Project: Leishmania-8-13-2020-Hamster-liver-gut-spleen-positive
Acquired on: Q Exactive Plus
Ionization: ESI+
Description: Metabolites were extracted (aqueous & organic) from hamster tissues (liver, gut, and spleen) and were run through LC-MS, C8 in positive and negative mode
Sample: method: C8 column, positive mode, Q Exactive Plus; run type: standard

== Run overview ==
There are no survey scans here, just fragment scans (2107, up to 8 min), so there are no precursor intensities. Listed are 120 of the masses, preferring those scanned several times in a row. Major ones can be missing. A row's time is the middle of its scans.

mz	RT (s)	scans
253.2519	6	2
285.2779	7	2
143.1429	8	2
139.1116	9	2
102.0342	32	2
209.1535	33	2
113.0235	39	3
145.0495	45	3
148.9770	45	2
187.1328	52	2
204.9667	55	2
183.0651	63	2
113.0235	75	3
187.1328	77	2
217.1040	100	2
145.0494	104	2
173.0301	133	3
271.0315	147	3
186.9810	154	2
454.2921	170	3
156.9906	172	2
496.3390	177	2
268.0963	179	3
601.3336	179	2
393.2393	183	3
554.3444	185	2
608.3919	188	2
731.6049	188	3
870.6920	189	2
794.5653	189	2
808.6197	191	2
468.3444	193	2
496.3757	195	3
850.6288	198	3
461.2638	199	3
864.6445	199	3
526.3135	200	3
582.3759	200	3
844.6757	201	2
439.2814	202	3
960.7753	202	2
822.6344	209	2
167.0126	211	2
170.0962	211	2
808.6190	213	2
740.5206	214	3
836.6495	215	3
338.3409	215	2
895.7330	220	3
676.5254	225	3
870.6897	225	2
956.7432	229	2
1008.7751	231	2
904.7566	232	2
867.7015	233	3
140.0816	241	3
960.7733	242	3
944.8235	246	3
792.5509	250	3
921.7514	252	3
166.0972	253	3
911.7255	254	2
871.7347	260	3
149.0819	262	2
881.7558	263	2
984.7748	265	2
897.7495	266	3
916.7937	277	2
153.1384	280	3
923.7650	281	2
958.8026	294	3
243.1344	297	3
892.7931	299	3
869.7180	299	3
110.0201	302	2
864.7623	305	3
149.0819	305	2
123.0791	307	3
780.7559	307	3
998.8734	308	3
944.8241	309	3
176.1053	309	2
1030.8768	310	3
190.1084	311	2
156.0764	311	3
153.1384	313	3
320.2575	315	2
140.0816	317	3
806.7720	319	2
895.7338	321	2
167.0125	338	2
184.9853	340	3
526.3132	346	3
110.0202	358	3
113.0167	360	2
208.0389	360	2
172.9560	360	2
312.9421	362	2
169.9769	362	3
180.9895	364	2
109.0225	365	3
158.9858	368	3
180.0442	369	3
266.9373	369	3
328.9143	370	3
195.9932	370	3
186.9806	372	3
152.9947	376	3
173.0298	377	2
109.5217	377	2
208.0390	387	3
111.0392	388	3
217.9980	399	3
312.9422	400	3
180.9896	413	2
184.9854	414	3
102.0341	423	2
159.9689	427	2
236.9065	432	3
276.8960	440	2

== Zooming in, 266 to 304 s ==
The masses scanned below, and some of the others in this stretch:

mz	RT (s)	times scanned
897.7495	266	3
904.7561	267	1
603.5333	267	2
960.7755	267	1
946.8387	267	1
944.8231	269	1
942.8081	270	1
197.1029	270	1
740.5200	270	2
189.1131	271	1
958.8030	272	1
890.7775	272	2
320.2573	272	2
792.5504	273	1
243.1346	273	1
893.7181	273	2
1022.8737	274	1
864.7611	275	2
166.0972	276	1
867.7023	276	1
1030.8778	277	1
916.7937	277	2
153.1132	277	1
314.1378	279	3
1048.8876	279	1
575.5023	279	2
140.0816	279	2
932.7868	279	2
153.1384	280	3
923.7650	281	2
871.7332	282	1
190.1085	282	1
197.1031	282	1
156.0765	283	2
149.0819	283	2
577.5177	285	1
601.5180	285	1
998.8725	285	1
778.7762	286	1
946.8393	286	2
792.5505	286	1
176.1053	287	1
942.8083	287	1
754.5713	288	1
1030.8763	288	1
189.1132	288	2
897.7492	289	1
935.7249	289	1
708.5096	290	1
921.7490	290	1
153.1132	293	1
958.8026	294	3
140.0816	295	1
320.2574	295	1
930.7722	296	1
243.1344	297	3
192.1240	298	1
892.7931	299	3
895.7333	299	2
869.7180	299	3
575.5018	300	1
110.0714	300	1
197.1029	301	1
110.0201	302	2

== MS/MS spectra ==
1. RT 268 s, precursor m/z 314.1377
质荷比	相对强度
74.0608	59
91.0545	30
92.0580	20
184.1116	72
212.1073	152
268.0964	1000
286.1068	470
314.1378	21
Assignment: Likely Coumarin 314, CCOC(=O)c1cc2cc3c4c(c2oc1=O)CCCN4CCC3 (C18H19NO4, [M+H]+).

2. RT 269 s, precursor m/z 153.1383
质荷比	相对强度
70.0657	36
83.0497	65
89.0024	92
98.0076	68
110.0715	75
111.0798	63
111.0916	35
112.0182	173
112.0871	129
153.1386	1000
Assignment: Ion formula probably C9H17N2+. This spectrum alone may not be enough to confirm it.

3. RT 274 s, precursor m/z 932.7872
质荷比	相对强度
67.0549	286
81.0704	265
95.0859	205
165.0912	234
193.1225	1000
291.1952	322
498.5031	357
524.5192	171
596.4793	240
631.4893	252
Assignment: Low-mass fragments fit 95.0859 C7H11+, 81.0704 C6H9+, 67.0549 C5H7+.

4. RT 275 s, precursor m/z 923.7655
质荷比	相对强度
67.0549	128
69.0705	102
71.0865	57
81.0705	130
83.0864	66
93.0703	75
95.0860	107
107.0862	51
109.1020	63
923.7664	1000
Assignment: Ion formula probably C57H104NaO7+. Confidence 0.62.
Peak formulas, by exact mass: m/z 67.0549 C5H7+; m/z 69.0705 C5H9+; m/z 71.0865 C5H11+; m/z 81.0705 C6H9+; m/z 83.0864 C6H11+; m/z 93.0703 C7H9+; m/z 95.0860 C7H11+; m/z 107.0862 C8H11+; m/z 109.1020 C8H13+; m/z 923.7664 C57H104NaO7+ precursor

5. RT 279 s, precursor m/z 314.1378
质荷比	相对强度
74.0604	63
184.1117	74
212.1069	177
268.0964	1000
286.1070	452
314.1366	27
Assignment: [M+H]+ of C18H19NO4: Coumarin 314, CCOC(=O)c1cc2cc3c4c(c2oc1=O)CCCN4CCC3.

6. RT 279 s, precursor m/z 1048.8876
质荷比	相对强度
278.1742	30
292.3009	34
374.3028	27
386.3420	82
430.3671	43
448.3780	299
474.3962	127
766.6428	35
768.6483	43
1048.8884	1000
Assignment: Unknown.

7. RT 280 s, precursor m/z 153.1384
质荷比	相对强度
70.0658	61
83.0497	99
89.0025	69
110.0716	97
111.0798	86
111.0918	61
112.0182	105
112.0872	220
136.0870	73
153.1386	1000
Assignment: Composition C9H17N2+; not identified further. Another ion of the same compound would help confirm this.

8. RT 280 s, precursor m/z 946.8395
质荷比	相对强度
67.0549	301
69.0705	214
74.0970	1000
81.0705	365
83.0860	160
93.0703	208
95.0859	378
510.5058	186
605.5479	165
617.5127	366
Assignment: Low-mass fragments fit 95.0859 C7H11+, 93.0703 C7H9+, 83.0860 C6H11+, 81.0705 C6H9+, 74.0970 C4H12N+, 69.0705 C5H9+, 67.0549 C5H7+.

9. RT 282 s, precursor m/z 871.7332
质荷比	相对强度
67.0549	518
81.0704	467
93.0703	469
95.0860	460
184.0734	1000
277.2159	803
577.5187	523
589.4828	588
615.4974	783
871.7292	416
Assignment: Low-mass fragments fit 95.0860 C7H11+, 93.0703 C7H9+, 81.0704 C6H9+, 67.0549 C5H7+.

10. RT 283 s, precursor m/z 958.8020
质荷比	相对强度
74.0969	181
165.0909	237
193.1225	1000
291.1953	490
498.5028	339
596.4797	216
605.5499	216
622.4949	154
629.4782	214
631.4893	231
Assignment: Low-mass fragments fit 74.0969 C4H12N+.

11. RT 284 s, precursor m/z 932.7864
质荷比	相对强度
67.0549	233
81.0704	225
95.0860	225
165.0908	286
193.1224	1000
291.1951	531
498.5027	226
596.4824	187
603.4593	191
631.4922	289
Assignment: Low-mass fragments fit 95.0860 C7H11+, 81.0704 C6H9+, 67.0549 C5H7+.

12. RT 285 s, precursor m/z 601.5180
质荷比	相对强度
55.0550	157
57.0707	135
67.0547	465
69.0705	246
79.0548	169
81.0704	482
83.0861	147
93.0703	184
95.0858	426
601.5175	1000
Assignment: Likely formula C39H70O5 ([M+H-H2O]+, ion C39H69O4+). Confidence 0.89.
Peak formulas, by exact mass: m/z 55.0550 C4H7+; m/z 57.0707 C4H9+; m/z 67.0547 C5H7+; m/z 69.0705 C5H9+; m/z 79.0548 C6H7+; m/z 81.0704 C6H9+; m/z 83.0861 C6H11+; m/z 93.0703 C7H9+; m/z 95.0858 C7H11+; m/z 601.5175 C39H69O4+ precursor

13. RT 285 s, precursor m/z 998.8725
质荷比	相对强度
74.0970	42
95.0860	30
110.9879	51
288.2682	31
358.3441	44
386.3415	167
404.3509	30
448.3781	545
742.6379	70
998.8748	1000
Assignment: Low-mass fragments fit 95.0860 C7H11+, 74.0970 C4H12N+.

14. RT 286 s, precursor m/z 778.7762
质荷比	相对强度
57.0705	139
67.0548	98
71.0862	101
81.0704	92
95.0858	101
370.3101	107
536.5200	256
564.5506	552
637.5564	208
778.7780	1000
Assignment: Low-mass fragments fit 95.0858 C7H11+, 81.0704 C6H9+, 71.0862 C5H11+, 67.0548 C5H7+, 57.0705 C4H9+.

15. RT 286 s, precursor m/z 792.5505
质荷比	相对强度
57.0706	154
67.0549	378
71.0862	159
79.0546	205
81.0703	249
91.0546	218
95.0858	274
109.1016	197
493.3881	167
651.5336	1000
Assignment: Composition C45H79NO8P+; not identified further. Confidence 1.00. Class: Glycerophospholipids.
Peak formulas, by exact mass: m/z 57.0706 C4H9+; m/z 67.0549 C5H7+; m/z 71.0862 C5H11+; m/z 79.0546 C6H7+; m/z 81.0703 C6H9+; m/z 91.0546 C7H7+; m/z 95.0858 C7H11+; m/z 109.1016 C8H13+; m/z 493.3881 C30H53O5+

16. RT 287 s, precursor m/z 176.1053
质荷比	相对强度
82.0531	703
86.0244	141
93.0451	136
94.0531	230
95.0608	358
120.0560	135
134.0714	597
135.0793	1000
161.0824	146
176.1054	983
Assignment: Low-mass fragments fit 134.0714 C7H8N3+, 120.0560 C6H6N3+, 86.0244 C3H4NO2+.

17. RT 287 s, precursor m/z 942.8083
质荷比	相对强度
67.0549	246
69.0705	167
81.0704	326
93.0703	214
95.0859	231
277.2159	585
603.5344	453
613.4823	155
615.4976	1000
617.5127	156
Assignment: Ion formula probably C59H108NO7+.
Peak formulas, by exact mass: m/z 67.0549 C5H7+; m/z 69.0705 C5H9+; m/z 81.0704 C6H9+; m/z 93.0703 C7H9+; m/z 95.0859 C7H11+; m/z 277.2159 C18H29O2+; m/z 603.5344 C39H71O4+; m/z 613.4823 C39H65O5+; m/z 615.4976 C39H67O5+

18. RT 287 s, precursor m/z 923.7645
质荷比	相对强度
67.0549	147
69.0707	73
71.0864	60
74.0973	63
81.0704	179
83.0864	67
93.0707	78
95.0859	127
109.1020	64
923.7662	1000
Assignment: Ion formula probably C57H104NaO7+. Confidence 0.62.
Peak formulas, by exact mass: m/z 67.0549 C5H7+; m/z 69.0707 C5H9+; m/z 71.0864 C5H11+; m/z 81.0704 C6H9+; m/z 83.0864 C6H11+; m/z 93.0707 C7H9+; m/z 95.0859 C7H11+; m/z 109.1020 C8H13+; m/z 923.7662 C57H104NaO7+ precursor

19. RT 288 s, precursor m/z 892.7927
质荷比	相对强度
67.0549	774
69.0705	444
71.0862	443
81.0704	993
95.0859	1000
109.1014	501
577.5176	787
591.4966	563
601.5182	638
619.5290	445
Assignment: Ion formula probably C55H106NO7+.
Peak formulas, by exact mass: m/z 67.0549 C5H7+; m/z 69.0705 C5H9+; m/z 71.0862 C5H11+; m/z 81.0704 C6H9+; m/z 95.0859 C7H11+; m/z 109.1014 C8H13+; m/z 619.5290 C39H71O5+

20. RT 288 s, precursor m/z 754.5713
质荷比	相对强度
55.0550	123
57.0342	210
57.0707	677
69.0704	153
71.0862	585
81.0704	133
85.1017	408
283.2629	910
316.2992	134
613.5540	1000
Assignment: Ion formula probably C43H81NO7P+. This scan alone may not settle the call. Confidence 0.78.
Peak formulas, by exact mass: m/z 55.0550 C4H7+; m/z 57.0342 C3H5O+; m/z 57.0707 C4H9+; m/z 69.0704 C5H9+; m/z 71.0862 C5H11+; m/z 81.0704 C6H9+; m/z 85.1017 C6H13+; m/z 283.2629 C18H35O2+

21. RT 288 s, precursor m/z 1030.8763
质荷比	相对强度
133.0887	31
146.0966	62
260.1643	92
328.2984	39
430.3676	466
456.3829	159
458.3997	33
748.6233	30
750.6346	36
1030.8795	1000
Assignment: Ion formula probably C67H116NO6+. Confidence 0.51.
Peak formulas, by exact mass: m/z 260.1643 C16H22NO2+; m/z 430.3676 C28H48NO2+; m/z 458.3997 C30H52NO2+; m/z 748.6233 C49H82NO4+; m/z 1030.8795 C67H116NO6+ precursor

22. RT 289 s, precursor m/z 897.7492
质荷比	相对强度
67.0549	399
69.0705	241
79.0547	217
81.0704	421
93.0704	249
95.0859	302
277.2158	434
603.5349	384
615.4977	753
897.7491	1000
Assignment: Low-mass fragments fit 95.0859 C7H11+, 93.0704 C7H9+, 81.0704 C6H9+, 79.0547 C6H7+, 69.0705 C5H9+, 67.0549 C5H7+.

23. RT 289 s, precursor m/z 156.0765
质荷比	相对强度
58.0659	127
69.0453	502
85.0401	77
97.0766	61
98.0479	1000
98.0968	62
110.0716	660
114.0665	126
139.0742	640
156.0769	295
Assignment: Likely formula C6H9N3O2 ([M+H]+, ion C6H10N3O2+). Confidence 0.72.
Ranked candidates for C6H9N3O2 [M+H]+: histidine, NC(Cc1c[nH]cn1)C(=O)O, p=35%; not listed, p=65%
Peak formulas, by exact mass: m/z 58.0659 C3H8N+ (loss of C3H2N2O2); m/z 69.0453 C3H5N2+ (loss of C3H5NO2); m/z 85.0401 C3H5N2O+ (loss of C3H5NO); m/z 97.0766 C5H9N2+ (loss of CHNO2); m/z 110.0716 C5H8N3+ (loss of CH2O2); m/z 114.0665 C4H8N3O+ (loss of C2H2O); m/z 139.0742 C6H9N3O+•; m/z 156.0769 C6H10N3O2+ precursor

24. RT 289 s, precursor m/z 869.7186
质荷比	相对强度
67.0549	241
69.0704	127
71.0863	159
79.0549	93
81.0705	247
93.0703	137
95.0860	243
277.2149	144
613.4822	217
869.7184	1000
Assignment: Low-mass fragments fit 95.0860 C7H11+, 93.0703 C7H9+, 81.0705 C6H9+, 79.0549 C6H7+, 71.0863 C5H11+, 69.0704 C5H9+, 67.0549 C5H7+.

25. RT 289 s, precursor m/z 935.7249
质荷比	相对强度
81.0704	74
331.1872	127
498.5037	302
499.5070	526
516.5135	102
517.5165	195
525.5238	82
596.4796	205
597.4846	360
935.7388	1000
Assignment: Low-mass fragments fit 81.0704 C6H9+.

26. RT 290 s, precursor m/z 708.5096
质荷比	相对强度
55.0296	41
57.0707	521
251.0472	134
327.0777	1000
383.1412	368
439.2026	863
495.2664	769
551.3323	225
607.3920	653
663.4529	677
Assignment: Losses from the precursor: C2H7N to 663.4529. Low-mass fragments fit 57.0707 C4H9+.

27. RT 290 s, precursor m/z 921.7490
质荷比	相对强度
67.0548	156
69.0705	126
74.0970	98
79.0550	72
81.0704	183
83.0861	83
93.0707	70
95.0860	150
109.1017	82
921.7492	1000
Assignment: Low-mass fragments fit 109.1017 C8H13+, 95.0860 C7H11+, 93.0707 C7H9+, 83.0861 C6H11+, 81.0704 C6H9+, 79.0550 C6H7+, 74.0970 C4H12N+, 69.0705 C5H9+, 67.0548 C5H7+.

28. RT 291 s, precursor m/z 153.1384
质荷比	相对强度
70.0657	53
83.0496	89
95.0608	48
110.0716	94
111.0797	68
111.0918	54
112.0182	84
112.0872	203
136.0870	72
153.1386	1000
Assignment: Composition C9H17N2+; not identified further. Another ion of the same compound would help confirm this.

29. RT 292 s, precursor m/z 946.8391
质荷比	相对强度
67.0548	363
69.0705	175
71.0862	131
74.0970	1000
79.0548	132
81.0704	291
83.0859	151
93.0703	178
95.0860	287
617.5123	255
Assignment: Low-mass fragments fit 95.0860 C7H11+, 93.0703 C7H9+, 83.0859 C6H11+, 81.0704 C6H9+, 79.0548 C6H7+, 74.0970 C4H12N+, 71.0862 C5H11+, 69.0705 C5H9+, 67.0548 C5H7+.

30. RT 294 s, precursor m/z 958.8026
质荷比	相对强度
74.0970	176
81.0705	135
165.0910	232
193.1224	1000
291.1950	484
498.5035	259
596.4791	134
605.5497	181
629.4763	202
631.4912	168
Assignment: Low-mass fragments fit 81.0705 C6H9+, 74.0970 C4H12N+.

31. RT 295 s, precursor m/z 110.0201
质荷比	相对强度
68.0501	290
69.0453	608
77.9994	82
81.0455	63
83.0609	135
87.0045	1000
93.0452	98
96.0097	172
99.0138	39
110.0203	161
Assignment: Not annotated.

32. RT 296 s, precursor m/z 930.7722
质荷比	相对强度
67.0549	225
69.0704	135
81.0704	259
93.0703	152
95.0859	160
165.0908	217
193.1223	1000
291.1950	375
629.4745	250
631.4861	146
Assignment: Low-mass fragments fit 95.0859 C7H11+, 93.0703 C7H9+, 81.0704 C6H9+, 69.0704 C5H9+, 67.0549 C5H7+.

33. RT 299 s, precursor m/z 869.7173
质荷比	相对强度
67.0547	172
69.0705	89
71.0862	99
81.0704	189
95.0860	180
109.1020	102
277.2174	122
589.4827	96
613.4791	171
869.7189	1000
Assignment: Ion formula probably C53H98NaO7+.
Peak formulas, by exact mass: m/z 67.0547 C5H7+; m/z 69.0705 C5H9+; m/z 71.0862 C5H11+; m/z 81.0704 C6H9+; m/z 95.0860 C7H11+; m/z 109.1020 C8H13+; m/z 277.2174 C18H29O2+; m/z 869.7189 C53H98NaO7+ precursor

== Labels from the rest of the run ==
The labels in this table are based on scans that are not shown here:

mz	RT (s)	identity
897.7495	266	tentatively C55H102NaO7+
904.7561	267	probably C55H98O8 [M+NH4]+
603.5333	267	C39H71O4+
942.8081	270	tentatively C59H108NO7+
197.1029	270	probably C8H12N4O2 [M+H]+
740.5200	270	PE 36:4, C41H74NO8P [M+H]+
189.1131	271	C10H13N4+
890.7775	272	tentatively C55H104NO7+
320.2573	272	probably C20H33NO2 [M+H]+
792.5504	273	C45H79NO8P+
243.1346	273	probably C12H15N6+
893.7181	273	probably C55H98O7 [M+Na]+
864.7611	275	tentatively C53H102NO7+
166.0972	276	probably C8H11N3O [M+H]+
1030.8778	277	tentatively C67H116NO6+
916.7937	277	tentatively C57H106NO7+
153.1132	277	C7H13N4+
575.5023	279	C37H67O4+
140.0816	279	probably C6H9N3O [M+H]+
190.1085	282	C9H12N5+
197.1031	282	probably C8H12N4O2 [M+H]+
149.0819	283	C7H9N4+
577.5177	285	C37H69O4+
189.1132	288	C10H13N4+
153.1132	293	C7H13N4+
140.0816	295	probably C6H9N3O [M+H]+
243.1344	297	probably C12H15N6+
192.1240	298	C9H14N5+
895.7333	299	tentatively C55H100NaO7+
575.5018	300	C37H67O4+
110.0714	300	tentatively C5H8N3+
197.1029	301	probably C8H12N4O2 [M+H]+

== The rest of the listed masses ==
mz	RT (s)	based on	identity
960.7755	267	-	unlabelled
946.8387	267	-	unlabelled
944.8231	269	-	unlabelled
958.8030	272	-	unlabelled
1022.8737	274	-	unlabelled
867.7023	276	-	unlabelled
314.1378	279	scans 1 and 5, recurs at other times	likely Coumarin 314, C18H19NO4 [M+H]+, usually a lab contaminant (perhaps background, or a peak's tail)
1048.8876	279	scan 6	unlabelled
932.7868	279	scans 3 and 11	unlabelled
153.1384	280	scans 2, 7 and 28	tentatively C9H17N2+
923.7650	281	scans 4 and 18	tentatively C57H104NaO7+
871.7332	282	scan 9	unlabelled
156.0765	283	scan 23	probably C6H9N3O2 [M+H]+
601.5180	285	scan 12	probably C39H70O5 [M+H-H2O]+
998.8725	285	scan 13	unlabelled
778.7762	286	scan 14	unlabelled
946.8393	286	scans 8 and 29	unlabelled
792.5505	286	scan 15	C45H79NO8P+
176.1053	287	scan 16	unlabelled
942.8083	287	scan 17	tentatively C59H108NO7+
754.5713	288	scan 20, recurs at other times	tentatively C43H81NO7P+ (perhaps background, or a peak's tail)
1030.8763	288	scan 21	tentatively C67H116NO6+
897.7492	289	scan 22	unlabelled
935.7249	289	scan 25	unlabelled
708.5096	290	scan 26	unlabelled
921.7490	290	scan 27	unlabelled
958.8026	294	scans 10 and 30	unlabelled
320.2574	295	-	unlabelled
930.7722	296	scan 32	unlabelled
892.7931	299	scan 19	tentatively C55H106NO7+
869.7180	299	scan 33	tentatively C53H98NaO7+
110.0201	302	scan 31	unlabelled